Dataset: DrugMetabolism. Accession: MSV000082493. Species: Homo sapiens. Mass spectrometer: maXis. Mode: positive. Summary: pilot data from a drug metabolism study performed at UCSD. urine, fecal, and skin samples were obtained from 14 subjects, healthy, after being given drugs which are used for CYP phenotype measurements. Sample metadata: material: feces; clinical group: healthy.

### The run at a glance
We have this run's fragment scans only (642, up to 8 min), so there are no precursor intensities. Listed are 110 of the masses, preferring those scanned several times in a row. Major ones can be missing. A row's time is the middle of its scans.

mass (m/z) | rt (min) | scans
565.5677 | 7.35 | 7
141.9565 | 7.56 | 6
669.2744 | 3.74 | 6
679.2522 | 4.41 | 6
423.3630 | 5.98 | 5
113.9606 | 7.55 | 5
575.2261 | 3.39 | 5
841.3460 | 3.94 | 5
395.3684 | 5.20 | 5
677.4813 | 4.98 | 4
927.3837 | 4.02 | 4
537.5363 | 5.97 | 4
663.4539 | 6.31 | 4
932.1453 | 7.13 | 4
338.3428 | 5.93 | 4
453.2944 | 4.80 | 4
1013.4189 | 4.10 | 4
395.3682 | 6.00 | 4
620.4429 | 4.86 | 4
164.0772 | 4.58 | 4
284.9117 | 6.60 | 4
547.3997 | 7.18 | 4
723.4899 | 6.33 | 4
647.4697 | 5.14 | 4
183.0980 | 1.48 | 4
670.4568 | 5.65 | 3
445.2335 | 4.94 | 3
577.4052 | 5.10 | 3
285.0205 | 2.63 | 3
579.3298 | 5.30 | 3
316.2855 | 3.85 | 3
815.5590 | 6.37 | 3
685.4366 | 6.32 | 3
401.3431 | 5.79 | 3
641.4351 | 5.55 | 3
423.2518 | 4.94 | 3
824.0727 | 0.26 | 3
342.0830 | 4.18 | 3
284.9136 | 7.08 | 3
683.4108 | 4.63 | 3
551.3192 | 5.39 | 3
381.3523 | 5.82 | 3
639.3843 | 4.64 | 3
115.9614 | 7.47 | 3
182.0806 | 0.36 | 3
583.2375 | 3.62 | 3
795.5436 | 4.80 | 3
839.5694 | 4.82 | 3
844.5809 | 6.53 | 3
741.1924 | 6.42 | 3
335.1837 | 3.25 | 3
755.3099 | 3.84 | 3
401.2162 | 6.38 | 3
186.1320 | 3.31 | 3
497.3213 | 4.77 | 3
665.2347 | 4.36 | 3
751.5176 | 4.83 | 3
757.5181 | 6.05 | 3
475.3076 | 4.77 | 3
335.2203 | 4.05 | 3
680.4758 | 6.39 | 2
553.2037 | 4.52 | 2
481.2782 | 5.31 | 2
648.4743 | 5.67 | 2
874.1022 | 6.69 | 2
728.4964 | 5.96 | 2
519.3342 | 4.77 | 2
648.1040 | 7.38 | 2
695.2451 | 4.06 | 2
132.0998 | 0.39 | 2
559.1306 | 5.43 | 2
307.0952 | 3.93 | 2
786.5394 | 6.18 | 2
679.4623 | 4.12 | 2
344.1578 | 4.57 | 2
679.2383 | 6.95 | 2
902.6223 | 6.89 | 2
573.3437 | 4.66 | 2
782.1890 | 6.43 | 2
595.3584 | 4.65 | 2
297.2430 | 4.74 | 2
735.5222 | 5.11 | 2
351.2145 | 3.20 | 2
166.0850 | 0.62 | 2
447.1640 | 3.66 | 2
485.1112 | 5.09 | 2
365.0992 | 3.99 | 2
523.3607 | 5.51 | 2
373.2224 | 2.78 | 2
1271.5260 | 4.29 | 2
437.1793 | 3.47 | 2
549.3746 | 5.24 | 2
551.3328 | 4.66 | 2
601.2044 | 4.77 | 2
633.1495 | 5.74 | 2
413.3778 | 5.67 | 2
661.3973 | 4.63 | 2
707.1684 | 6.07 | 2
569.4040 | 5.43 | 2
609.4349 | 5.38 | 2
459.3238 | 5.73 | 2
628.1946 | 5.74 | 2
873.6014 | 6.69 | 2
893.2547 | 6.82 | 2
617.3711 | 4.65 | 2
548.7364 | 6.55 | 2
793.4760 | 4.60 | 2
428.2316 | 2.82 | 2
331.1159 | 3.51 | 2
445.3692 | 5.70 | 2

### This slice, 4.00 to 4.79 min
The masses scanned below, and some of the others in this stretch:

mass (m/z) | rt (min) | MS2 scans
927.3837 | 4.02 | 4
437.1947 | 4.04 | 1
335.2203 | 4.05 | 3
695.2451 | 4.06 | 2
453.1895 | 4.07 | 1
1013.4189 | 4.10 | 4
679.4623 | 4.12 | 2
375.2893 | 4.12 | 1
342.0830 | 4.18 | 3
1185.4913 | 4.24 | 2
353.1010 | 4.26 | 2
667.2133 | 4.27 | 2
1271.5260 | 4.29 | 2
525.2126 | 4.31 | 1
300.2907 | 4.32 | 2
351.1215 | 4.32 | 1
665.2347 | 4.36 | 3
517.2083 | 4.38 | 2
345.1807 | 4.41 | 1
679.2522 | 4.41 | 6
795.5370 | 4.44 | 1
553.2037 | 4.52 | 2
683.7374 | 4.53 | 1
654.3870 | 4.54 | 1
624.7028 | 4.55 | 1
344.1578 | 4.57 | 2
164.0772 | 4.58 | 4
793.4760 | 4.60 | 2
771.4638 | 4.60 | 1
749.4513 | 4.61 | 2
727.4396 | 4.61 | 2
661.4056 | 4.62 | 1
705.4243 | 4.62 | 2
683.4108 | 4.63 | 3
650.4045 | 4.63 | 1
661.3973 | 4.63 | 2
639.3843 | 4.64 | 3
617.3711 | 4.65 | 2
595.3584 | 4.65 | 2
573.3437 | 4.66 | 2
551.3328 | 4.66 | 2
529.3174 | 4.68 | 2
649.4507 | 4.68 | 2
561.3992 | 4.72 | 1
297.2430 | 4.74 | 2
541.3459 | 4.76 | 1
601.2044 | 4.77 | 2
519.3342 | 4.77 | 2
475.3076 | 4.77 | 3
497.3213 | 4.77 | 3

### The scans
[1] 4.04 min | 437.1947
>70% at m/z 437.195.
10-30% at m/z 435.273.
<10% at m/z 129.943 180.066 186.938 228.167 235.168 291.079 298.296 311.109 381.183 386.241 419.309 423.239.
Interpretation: Best ion formula, uncertain: C24H30NaO6+. This ion alone may not settle the call.

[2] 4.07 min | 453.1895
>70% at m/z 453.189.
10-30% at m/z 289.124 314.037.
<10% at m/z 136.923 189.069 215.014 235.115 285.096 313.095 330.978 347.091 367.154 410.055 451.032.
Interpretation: Best ion formula, uncertain: C24H30NaO7+. This ion alone may not settle the call.

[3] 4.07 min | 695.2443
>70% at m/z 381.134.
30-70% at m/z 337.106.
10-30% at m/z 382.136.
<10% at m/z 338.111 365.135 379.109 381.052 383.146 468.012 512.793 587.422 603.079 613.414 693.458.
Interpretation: Tentative formulas, best first: C40H39O11+ 0.09. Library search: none.

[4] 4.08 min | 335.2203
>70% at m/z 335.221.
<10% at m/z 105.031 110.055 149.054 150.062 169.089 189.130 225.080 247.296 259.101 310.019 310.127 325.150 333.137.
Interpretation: Best ion formula, uncertain: C18H32NaO4+. A better scan would help confirm this.

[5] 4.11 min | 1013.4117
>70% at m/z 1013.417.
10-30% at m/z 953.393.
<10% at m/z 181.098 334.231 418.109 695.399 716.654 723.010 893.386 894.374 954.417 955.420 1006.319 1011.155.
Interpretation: Best ion formula, uncertain: C46H70NaO23+. A better scan would help confirm this. Confidence 0.71.
Peak assignments:
- 893.386: C39H66NaO21+
- 953.393: C44H66NaO21+ (loss of C2H4O2)
- 1013.417: C46H70NaO23+ (precursor)

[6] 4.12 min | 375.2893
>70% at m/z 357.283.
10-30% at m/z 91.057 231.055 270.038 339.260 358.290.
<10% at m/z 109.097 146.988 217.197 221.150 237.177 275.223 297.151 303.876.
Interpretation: Ion formula C24H39O3+; adduct and structure open.

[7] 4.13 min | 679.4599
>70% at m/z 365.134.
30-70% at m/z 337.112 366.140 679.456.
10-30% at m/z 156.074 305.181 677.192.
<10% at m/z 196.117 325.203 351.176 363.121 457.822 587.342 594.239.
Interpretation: Best ion formula, uncertain: C33H68NaO12+. This ion alone may not settle the call.

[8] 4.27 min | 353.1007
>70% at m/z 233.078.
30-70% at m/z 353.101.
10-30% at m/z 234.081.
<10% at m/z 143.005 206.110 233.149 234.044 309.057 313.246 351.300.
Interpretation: Likely formula C18H18O6 ([M+Na]+, ion C18H18NaO6+). Confidence 0.90.
Chance of each structure for C18H18O6 [M+Na]+:
- 22% O=C(OCCOCCOC(=O)c1ccccc1O)c1ccccc1 (in silico)
- 78% something else

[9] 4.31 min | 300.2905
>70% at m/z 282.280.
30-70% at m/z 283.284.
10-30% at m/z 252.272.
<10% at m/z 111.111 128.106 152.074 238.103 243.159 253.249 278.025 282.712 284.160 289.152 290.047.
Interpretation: Likely formula C18H37NO2 ([M+H]+, ion C18H38NO2+). Confidence 0.85.
Peak assignments:
- 128.106: C7H14NO+
- 253.249: C17H33O+ (loss of CH5NO)
- 282.280: C18H36NO+ (loss of H2O)

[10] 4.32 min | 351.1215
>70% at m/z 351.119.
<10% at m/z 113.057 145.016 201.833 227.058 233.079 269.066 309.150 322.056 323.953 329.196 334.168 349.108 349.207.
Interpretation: Ion formula C19H20NaO5+; adduct and structure open. This ion alone may not settle the call.

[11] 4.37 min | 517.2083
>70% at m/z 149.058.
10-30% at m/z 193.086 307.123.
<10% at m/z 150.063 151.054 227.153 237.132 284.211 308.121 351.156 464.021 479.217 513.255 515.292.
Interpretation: Best ion formula, uncertain: C27H33O10+. Confidence 0.67.
Peak assignments:
- 149.058: C9H9O2+
- 193.086: C11H13O3+
- 237.132: C10H21O6+
Chance of each structure for C27H32O10 [M+H]+:
- 17% O=C(CCCC(=O)OCCOCCOC(=O)c1ccccc1)OCCOCCOC(=O)c1ccccc1 (in silico)
- 83% something else

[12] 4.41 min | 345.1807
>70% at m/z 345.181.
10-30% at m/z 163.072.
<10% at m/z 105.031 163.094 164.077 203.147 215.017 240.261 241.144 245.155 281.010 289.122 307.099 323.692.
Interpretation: Best ion formula, uncertain: C19H25N2O4+. A better scan would help confirm this.

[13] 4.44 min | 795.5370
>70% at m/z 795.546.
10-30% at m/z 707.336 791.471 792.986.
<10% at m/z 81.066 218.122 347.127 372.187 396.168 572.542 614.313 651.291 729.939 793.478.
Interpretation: Best ion formula, uncertain: C39H80NaO14+. This ion alone may not settle the call.

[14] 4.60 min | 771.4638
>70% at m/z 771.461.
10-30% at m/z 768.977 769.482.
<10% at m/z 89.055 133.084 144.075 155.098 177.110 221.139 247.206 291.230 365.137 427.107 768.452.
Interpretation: Formula: undetermined. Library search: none.

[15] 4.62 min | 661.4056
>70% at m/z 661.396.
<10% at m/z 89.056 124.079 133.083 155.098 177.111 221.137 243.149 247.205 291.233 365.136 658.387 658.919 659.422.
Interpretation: Best ion formula, uncertain: C30H61O15+.

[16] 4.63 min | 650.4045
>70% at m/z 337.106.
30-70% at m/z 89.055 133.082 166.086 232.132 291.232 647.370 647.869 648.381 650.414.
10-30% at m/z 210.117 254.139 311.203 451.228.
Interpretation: Formula: undetermined. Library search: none.

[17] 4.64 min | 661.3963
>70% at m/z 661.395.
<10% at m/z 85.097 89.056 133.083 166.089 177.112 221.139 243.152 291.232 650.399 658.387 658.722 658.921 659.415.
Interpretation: Best ion formula, uncertain: C30H61O15+.

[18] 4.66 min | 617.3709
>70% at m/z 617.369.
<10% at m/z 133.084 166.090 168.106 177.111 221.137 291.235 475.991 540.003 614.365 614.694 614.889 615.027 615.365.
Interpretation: Best ion formula, uncertain: C28H57O14+. A better scan would help confirm this.

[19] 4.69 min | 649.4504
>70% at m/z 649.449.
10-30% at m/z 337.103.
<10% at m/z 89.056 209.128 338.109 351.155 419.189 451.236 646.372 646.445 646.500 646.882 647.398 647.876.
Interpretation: Best ion formula, uncertain: C32H66NaO11+. This ion alone may not settle the call.

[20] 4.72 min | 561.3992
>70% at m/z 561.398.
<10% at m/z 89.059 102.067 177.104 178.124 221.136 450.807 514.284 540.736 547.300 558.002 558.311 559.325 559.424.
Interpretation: Best ion formula, uncertain: C28H58NaO9+. A better scan would help confirm this.

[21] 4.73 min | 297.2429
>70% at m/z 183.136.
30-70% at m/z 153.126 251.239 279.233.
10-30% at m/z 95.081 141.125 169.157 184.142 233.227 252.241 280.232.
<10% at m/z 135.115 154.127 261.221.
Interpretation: Likely formula C18H32O3 ([M+H]+, ion C18H33O3+). Confidence 0.85.
Peak assignments:
- 135.115: C10H15+
- 141.125: C9H17O+
- 153.126: C10H17O+
- 169.157: C11H21O+
- 183.136: C11H19O2+
- 233.227: C17H29+ (loss of CH2O2 + H2O)
- 261.221: C18H29O+ (loss of 2 H2O)
- 279.233: C18H31O2+ (loss of H2O)

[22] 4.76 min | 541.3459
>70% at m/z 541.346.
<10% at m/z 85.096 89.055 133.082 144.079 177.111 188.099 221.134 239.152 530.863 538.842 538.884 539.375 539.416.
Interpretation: Formula: undetermined. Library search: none.

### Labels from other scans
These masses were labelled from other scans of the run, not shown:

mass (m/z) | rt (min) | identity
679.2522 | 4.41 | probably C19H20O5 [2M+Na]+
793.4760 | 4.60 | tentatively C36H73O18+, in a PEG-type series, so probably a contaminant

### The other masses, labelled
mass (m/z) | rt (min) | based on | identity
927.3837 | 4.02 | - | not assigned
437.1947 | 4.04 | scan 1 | tentatively C24H30NaO6+
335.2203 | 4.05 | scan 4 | tentatively C18H32NaO4+
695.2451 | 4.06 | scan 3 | not assigned
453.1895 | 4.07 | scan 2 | tentatively C24H30NaO7+
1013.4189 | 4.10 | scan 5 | tentatively C46H70NaO23+
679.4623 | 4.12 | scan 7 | tentatively C33H68NaO12+
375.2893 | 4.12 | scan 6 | probably C24H39O3+
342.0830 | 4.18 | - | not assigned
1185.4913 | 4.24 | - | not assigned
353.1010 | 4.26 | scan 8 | probably C18H18O6 [M+Na]+
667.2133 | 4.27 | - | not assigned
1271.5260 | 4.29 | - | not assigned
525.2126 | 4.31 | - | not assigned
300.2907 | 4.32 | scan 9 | probably C18H37NO2 [M+H]+
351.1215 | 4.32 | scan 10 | probably C19H20NaO5+
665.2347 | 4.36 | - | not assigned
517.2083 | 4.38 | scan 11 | tentatively C27H33O10+
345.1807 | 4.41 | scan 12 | tentatively C19H25N2O4+
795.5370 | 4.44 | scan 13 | tentatively C39H80NaO14+
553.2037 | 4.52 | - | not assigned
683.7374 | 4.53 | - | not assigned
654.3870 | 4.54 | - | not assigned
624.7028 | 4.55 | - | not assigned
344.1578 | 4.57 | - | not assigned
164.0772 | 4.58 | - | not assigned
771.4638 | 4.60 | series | probably a PEG-type polymer or detergent, one of a series 44.026 Da apart in neutral mass
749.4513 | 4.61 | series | probably a PEG-type polymer or detergent, one of a series 44.026 Da apart in neutral mass
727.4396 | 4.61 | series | probably a PEG-type polymer or detergent, one of a series 44.026 Da apart in neutral mass
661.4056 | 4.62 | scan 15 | tentatively C30H61O15+
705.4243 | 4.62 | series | probably a PEG-type polymer or detergent, one of a series 44.026 Da apart in neutral mass
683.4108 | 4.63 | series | probably a PEG-type polymer or detergent, one of a series 44.026 Da apart in neutral mass
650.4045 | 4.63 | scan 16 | not assigned
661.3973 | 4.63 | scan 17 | tentatively C30H61O15+, in a PEG-type series, so probably a contaminant
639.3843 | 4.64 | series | probably a PEG-type polymer or detergent, one of a series 44.026 Da apart in neutral mass
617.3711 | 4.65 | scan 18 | tentatively C28H57O14+, in a PEG-type series, so probably a contaminant
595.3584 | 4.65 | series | probably a PEG-type polymer or detergent, one of a series 44.026 Da apart in neutral mass
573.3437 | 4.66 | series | probably a PEG-type polymer or detergent, one of a series 44.026 Da apart in neutral mass
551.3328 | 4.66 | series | probably a PEG-type polymer or detergent, one of a series 44.026 Da apart in neutral mass
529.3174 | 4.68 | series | probably a PEG-type polymer or detergent, one of a series 44.026 Da apart in neutral mass
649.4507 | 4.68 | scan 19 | tentatively C32H66NaO11+
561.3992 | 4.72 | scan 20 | tentatively C28H58NaO9+
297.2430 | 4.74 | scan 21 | probably C18H32O3 [M+H]+
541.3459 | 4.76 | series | probably a PEG-type polymer or detergent, one of a series 44.026 Da apart in neutral mass
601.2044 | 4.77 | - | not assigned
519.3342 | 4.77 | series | probably a PEG-type polymer or detergent, one of a series 44.026 Da apart in neutral mass
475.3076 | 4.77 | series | probably a PEG-type polymer or detergent, one of a series 44.026 Da apart in neutral mass
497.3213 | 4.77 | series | probably a PEG-type polymer or detergent, one of a series 44.026 Da apart in neutral mass